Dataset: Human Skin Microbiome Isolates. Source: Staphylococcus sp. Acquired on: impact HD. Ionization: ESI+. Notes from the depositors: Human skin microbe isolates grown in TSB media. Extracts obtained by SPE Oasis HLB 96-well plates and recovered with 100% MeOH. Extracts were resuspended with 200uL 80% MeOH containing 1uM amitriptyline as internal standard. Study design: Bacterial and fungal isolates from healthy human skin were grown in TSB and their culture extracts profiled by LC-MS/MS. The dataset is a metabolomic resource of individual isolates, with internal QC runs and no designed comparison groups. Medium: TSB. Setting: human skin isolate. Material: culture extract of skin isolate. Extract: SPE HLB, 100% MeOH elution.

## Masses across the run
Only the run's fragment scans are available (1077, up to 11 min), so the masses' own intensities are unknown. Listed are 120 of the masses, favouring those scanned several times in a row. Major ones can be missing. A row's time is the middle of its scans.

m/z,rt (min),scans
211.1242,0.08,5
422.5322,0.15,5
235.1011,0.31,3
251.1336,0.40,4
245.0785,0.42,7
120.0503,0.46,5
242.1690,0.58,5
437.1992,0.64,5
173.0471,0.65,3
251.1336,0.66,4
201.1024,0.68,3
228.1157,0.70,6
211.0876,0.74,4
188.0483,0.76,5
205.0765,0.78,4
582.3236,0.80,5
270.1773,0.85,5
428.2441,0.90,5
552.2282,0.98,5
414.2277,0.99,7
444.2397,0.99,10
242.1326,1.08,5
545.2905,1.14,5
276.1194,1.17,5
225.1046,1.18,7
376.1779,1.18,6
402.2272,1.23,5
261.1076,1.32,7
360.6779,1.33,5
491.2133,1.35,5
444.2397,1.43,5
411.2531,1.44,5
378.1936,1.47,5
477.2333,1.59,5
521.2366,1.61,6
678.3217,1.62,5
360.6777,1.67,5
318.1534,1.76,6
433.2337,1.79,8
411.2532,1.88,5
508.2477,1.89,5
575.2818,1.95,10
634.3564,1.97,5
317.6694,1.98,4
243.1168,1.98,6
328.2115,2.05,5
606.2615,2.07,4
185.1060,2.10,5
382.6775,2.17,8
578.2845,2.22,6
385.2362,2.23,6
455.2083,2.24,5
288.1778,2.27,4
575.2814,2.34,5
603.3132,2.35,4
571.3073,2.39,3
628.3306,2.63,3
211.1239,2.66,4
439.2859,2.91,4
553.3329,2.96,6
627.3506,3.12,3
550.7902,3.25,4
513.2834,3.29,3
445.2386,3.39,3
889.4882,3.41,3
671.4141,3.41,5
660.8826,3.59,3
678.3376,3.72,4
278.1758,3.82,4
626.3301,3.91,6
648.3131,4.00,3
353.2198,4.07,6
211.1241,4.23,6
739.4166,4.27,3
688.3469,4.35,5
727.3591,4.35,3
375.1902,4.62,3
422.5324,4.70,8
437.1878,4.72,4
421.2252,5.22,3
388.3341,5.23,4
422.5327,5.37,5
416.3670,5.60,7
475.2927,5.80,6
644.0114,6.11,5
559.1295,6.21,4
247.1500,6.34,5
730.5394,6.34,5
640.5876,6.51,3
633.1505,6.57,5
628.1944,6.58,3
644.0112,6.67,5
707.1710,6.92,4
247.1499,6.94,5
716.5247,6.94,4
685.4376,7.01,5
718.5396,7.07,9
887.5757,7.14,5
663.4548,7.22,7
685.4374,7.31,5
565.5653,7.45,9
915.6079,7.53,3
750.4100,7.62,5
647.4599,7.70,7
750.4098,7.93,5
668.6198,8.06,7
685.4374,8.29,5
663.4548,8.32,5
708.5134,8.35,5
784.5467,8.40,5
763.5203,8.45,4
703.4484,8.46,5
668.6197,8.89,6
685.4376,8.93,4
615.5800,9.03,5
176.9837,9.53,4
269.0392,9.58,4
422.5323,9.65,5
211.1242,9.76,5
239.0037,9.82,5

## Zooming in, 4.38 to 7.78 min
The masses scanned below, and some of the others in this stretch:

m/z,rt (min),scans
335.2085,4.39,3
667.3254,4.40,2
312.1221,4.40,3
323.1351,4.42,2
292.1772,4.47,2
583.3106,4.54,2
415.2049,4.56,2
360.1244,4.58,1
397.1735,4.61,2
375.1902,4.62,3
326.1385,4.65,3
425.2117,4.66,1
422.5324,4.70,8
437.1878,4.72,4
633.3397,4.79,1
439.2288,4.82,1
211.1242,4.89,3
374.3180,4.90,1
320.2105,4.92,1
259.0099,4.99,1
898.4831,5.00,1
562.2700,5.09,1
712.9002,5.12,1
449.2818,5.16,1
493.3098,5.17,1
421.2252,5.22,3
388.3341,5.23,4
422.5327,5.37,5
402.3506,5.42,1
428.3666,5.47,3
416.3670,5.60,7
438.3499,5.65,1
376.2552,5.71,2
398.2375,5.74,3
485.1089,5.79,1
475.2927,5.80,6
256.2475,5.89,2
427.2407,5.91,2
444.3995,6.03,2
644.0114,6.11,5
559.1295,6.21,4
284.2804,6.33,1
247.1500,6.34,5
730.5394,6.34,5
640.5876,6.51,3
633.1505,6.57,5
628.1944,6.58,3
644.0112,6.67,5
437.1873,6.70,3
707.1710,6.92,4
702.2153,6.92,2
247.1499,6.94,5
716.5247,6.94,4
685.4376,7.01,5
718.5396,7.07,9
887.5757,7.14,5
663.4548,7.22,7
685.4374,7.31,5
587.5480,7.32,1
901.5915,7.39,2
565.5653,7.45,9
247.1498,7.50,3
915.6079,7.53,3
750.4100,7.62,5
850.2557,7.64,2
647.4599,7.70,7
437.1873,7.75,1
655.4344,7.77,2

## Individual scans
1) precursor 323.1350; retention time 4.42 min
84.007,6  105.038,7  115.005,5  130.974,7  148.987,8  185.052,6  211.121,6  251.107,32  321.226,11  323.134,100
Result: Unknown.

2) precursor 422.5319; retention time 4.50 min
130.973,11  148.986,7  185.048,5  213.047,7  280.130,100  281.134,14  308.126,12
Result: Likely inorganic or metal-containing ion. A better scan would help confirm this.

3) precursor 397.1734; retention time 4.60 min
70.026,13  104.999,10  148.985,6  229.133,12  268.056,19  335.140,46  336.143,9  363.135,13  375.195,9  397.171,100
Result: Ion formula probably C20H26N2NaO5+. A better scan would help confirm this.

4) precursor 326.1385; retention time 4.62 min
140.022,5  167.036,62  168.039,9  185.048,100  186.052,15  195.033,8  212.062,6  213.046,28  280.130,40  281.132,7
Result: Likely formula C19H19NO4 ([M+H]+, ion C19H20NO4+).

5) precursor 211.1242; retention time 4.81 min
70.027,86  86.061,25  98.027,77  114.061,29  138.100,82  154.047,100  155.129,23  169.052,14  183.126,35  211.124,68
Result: Unassigned.

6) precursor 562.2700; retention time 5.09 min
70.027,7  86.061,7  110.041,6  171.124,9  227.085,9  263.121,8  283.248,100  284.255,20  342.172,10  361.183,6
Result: Low-mass fragments fit 171.124 C7H15N4O+, 86.061 C4H8NO+.

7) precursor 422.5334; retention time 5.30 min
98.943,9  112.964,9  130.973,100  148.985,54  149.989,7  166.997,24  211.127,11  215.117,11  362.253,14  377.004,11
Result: Likely inorganic or metal-containing ion. A better scan would help confirm this.

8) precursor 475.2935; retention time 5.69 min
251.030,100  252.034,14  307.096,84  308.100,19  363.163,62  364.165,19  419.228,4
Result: Ion formula probably C26H35N8O+. Another ion of the same compound would help confirm this. Much of the strong signal is not assigned to this ion.

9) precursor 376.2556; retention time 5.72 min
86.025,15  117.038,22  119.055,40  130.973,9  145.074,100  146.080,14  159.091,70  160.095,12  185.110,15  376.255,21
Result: Low-mass fragments fit 159.091 C10H11N2+. Often a marker: 159.091 (tryptophan immonium); isomers are possible.

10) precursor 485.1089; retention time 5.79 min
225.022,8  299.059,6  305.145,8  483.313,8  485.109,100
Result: Likely siloxane background ion. A better scan would help confirm this.

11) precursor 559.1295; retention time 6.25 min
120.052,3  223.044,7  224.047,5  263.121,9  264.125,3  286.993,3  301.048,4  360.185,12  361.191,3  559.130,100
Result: Ion formula probably C26H25ClN6NaO3S+. A better scan would help confirm this.
Ranked candidates for C26H25ClN6O3S [M+Na]+:
- N#CCCN(C1CCCC1)S(=O)(=O)c1ccc(Nc2ncc3c(n2)-c2ccc(Cl)cc2NC(=O)C3)cc1 (0.08)
- [C-]#[N+]CCN(C1CCCC1)S(=O)(=O)c1ccc(Nc2ncc3c(n2)-c2ccc(Cl)cc2NC(=O)C3)cc1 (0.03)
- other (0.89)
Annotated peaks:
- 559.130 precursor
- 263.121 C14H19N2OS+

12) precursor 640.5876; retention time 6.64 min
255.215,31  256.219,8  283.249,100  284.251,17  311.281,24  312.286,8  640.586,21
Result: Ion formula probably C39H78NO5+.

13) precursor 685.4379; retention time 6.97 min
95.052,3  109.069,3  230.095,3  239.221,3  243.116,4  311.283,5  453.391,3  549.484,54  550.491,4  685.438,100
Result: Ion formula probably C42H63NaO4P+. Another ion of the same compound would help confirm this.

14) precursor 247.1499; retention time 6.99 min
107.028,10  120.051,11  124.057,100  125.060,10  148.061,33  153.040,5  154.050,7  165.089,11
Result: No annotation.

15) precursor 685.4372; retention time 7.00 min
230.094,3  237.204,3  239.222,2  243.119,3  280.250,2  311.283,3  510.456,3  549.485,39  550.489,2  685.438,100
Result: Ion formula C42H63NaO4P+; adduct and structure open. Another ion of the same compound would help confirm this.

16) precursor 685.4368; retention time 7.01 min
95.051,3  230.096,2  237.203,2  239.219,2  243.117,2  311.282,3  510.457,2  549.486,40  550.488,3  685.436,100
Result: Ion formula C42H63NaO4P+; adduct and structure open. Another ion of the same compound would help confirm this.

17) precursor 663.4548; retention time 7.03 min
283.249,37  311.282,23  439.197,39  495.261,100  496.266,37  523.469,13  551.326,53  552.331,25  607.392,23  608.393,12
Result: Ion formula C42H64O4P+; adduct and structure open. A better scan would help confirm this.

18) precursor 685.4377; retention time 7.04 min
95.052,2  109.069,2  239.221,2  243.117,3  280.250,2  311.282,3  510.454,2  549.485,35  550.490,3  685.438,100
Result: Ion formula probably C37H67O7P2+. A better scan would help confirm this.

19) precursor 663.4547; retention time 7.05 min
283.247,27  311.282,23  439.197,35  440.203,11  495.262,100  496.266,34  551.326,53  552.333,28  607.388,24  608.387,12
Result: Ion formula C42H64O4P+; adduct and structure open. A better scan would help confirm this.

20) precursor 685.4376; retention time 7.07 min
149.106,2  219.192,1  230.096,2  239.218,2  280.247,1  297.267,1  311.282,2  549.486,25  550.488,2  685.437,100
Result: Ion formula probably C37H67O7P2+. A better scan would help confirm this.
Annotated peaks:
- 685.437 precursor
- 549.486 C35H65O4+

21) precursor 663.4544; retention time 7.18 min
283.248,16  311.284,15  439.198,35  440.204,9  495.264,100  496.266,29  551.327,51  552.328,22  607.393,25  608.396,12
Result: Ion formula C42H64O4P+; adduct and structure open. A better scan would help confirm this.

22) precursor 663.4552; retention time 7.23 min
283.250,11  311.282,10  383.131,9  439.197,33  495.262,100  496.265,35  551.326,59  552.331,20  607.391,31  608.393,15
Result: Ion formula C42H64O4P+; adduct and structure open. A better scan would help confirm this.

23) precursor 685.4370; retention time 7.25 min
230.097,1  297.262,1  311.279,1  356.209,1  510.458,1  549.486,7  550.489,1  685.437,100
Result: Ion formula probably C37H67O7P2+. A better scan would help confirm this.
Annotated peaks:
- 685.437 precursor
- 549.486 C35H65O4+

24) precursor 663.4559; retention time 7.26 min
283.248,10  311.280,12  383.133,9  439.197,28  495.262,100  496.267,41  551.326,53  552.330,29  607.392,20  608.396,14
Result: Ion formula C42H64O4P+; adduct and structure open. A better scan would help confirm this.

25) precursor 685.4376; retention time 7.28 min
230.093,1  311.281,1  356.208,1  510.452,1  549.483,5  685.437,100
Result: Ion formula probably C37H67O7P2+. A better scan would help confirm this.

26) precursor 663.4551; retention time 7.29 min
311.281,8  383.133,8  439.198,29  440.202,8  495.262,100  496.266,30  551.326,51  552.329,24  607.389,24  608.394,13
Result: Ion formula C42H64O4P+; adduct and structure open. A better scan would help confirm this.

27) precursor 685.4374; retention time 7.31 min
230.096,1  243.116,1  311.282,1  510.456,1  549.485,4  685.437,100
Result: Ion formula probably C37H67O7P2+. A better scan would help confirm this.

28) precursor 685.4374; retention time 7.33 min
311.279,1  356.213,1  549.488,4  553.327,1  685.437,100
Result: Ion formula probably C37H67O7P2+. A better scan would help confirm this.
Annotated peaks:
- 685.437 precursor
- 549.488 C35H65O4+
- 356.213 C26H28O+•

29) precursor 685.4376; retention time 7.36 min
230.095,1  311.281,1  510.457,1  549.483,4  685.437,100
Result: Ion formula probably C37H67O7P2+. A better scan would help confirm this.

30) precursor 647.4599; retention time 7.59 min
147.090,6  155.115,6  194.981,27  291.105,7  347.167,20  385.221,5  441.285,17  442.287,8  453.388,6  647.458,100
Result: Ion formula C42H64O3P+; adduct and structure open. A better scan would help confirm this.

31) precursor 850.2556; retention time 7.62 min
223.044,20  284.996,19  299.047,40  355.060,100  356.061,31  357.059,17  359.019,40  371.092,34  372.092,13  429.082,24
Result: Ion formula probably C42H44NO18+. Another ion of the same compound would help confirm this.
Annotated peaks:
- 429.082 C21H17O10+
- 372.092 C15H18NO10+
- 371.092 C23H15O5+
- 284.996 C6H7NO12+•
- 223.044 C7H11O8+

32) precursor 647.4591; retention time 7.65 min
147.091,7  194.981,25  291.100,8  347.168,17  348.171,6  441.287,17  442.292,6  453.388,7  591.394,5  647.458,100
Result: Ion formula C42H64O3P+; adduct and structure open. A better scan would help confirm this.

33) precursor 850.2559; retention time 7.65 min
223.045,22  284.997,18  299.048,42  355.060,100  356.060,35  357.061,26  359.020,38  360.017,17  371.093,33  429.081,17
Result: Ion formula probably C42H44NO18+. Another ion of the same compound would help confirm this.
Annotated peaks:
- 429.081 C21H17O10+
- 371.093 C23H15O5+
- 360.017 C9H12O15+•
- 357.061 C18H13O8+
- 356.060 C14H14NO10+
- 284.997 C6H7NO12+•
- 223.045 C7H11O8+

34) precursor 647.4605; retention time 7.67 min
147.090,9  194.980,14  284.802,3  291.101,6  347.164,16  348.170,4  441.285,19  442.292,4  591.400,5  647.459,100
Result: Ion formula C42H64O3P+; adduct and structure open. A better scan would help confirm this.

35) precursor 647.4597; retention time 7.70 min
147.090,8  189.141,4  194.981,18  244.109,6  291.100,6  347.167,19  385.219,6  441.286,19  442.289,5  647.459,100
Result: Ion formula C42H64O3P+; adduct and structure open. A better scan would help confirm this.

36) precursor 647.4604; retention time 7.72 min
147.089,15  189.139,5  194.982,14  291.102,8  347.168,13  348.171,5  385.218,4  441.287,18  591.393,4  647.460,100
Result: Ion formula C42H64O3P+; adduct and structure open. A better scan would help confirm this.

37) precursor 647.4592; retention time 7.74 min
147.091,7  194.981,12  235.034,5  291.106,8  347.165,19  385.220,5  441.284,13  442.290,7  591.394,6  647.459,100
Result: Ion formula C42H64O3P+; adduct and structure open. A better scan would help confirm this.

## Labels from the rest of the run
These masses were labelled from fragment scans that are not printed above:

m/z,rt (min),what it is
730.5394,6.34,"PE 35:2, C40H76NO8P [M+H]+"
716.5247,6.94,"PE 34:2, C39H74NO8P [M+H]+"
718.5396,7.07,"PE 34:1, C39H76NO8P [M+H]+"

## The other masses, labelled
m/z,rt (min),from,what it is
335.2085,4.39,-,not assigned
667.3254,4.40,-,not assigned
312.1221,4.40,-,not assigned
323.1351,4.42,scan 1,not assigned
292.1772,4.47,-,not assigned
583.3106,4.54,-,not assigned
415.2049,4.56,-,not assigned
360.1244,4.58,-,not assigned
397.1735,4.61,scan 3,tentatively C20H26N2NaO5+
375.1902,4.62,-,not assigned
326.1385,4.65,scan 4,probably C19H19NO4 [M+H]+
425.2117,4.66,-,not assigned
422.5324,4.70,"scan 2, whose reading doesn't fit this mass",not assigned
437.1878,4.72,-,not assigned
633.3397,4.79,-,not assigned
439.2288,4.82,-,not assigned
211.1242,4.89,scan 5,not assigned
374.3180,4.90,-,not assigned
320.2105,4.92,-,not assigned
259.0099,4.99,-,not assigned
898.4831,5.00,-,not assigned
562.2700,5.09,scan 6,not assigned
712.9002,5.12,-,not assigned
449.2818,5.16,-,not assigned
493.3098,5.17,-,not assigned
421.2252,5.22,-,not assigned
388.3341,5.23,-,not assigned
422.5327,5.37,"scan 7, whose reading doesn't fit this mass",not assigned
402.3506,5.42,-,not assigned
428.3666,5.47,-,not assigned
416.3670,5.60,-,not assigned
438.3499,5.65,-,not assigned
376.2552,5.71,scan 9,not assigned
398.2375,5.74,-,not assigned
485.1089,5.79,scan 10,probably a siloxane background ion
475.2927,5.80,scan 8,tentatively C26H35N8O+ (the spectrum may be mixed)
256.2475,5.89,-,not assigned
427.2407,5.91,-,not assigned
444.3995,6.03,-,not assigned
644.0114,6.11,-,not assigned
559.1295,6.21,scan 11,tentatively C26H25ClN6NaO3S+
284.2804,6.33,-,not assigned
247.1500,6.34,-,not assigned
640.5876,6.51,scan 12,tentatively C39H78NO5+
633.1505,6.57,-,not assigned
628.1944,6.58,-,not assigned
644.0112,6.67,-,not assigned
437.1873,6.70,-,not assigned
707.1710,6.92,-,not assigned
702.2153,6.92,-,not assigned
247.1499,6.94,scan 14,not assigned
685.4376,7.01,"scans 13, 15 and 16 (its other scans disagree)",tentatively C42H63NaO4P+
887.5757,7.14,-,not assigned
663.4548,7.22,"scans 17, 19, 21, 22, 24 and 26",probably C42H64O4P+
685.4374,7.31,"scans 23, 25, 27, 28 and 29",tentatively C37H67O7P2+
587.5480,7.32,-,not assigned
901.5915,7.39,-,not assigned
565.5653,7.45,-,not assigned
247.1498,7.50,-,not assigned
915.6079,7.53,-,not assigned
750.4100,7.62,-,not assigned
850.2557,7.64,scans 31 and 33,tentatively C42H44NO18+
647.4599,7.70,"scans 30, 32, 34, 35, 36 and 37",probably C42H64O3P+
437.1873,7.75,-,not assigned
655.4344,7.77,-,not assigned